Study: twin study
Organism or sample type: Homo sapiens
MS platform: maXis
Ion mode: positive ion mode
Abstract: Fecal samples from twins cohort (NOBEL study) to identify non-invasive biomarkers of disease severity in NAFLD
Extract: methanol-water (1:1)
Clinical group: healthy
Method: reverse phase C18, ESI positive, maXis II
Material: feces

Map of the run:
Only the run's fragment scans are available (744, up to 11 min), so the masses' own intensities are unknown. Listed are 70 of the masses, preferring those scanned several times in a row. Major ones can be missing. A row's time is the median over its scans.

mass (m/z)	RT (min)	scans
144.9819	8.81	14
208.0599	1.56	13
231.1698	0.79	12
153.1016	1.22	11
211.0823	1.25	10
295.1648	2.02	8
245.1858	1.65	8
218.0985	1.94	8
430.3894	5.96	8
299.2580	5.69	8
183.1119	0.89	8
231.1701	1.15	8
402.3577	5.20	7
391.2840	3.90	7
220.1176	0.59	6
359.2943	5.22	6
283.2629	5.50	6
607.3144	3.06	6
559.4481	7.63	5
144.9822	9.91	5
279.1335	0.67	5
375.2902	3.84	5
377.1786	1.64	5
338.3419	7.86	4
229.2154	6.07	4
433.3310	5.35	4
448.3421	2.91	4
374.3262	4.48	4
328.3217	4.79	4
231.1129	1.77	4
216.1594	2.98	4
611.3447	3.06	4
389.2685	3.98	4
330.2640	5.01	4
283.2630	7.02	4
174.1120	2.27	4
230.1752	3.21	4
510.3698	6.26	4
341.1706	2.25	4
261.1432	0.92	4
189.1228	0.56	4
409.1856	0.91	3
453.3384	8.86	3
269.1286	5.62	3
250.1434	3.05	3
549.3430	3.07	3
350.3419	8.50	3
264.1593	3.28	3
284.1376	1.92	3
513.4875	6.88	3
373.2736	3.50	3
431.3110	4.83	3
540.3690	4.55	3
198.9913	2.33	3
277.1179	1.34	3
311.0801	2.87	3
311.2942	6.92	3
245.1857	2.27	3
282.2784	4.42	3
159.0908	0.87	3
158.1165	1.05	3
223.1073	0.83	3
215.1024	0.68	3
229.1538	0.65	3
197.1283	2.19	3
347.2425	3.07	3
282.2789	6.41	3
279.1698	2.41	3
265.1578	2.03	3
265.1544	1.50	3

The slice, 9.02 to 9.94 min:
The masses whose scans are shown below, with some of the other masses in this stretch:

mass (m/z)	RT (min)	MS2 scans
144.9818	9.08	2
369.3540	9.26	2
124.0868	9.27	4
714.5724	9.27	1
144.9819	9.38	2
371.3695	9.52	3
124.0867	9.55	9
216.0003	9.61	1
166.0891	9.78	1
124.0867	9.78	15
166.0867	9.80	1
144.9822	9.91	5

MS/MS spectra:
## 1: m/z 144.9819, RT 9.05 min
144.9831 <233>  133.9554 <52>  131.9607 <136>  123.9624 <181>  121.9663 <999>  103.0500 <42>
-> Reads as inorganic or metal-containing ion.

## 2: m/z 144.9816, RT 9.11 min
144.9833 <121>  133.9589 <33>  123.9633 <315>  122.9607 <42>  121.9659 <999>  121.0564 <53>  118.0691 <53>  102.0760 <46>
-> Reads as inorganic or metal-containing ion.

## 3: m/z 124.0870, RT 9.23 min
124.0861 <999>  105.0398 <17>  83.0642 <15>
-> Composition C6H10N3+; not identified further. This scan alone may not settle the call.

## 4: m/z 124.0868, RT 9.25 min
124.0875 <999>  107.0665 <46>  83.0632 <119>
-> Composition C6H10N3+; not identified further. This scan alone may not settle the call.

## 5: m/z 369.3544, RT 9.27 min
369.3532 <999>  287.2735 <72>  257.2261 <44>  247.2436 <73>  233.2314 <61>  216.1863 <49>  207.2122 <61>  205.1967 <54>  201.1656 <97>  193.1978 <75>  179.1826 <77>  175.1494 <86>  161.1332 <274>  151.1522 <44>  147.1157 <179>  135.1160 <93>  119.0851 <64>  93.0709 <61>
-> Composition C27H45+; not identified further. This scan alone may not settle the call.

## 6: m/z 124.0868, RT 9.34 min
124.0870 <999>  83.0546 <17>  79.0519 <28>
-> Composition C6H10N3+; not identified further. This scan alone may not settle the call.

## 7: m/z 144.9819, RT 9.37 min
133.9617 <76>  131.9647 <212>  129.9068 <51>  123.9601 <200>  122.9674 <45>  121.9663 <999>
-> Reads as inorganic or metal-containing ion.

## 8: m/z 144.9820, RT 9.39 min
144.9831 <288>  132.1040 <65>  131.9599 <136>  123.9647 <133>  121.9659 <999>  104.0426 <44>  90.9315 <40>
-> Reads as inorganic or metal-containing ion.

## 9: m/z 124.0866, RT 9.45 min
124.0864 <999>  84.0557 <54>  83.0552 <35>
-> C6H10N3+; most likely C6H9N3 as [M+H]+. No structure assigned. This scan alone may not settle the call.
Peak assignments:
124.0864: precursor
84.0557: C3H6N3+ loss of C3H4
Candidates for C6H9N3 [M+H]+, with the chance of each:
2-amino-4,6-dimethylpyrimidine, Cc1cc(C)nc(N)n1 (0.38)
2,5-dimethylpyrimidin-4-amine, Cc1ncc(C)c(N)n1 (0.03)
2,4,6-trimethyl-1,3,5-triazine, Cc1nc(C)nc(C)n1 (0.03)
something else (0.56)

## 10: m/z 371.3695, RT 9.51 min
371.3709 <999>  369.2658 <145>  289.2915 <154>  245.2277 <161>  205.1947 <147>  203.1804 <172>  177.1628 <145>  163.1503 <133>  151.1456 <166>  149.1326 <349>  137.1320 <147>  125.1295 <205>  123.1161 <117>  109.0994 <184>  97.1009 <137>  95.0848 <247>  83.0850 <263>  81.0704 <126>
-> Low-mass fragments fit 149.1326 C11H17+, 137.1320 C10H17+, 123.1161 C9H15+, 97.1009 C7H13+, 83.0850 C6H11+, 81.0704 C6H9+. Tentative formulas, best first: C27H47+, score 0.14. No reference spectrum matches.

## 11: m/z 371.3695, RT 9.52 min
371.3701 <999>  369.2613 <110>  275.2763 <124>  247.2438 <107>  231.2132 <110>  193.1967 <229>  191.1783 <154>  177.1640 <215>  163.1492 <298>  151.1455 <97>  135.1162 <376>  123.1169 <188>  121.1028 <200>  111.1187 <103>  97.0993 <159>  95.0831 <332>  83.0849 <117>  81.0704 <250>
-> Low-mass fragments fit 135.1162 C10H15+, 123.1169 C9H15+, 97.0993 C7H13+, 83.0849 C6H11+, 81.0704 C6H9+. Formula: undetermined. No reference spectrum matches.

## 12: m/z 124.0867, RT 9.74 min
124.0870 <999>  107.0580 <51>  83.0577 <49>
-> Composition C6H10N3+; not identified further. This scan alone may not settle the call.

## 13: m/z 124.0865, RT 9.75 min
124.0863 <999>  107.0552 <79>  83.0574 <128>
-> Composition C6H10N3+; not identified further. This scan alone may not settle the call.

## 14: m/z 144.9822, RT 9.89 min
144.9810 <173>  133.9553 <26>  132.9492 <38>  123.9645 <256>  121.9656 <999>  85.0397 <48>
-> Tentative composition C5H2N2NaS+. Much of the strong signal is not assigned to this ion.

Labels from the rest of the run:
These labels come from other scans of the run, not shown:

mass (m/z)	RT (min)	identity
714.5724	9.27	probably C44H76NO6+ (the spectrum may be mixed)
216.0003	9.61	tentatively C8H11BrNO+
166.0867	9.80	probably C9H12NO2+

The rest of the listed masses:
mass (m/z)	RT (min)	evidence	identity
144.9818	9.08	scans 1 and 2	probably an inorganic or metal-containing ion
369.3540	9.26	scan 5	probably C27H45+
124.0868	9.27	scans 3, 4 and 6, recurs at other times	probably C6H10N3+ (perhaps background, or a peak's tail)
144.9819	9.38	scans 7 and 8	probably an inorganic or metal-containing ion
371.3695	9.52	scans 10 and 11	unknown
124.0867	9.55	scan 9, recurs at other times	probably C6H9N3 [M+H]+ (perhaps background, or a peak's tail)
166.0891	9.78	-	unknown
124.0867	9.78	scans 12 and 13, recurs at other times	probably C6H10N3+ (perhaps background, or a peak's tail)
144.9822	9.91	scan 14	tentatively C5H2N2NaS+ (the spectrum may be mixed)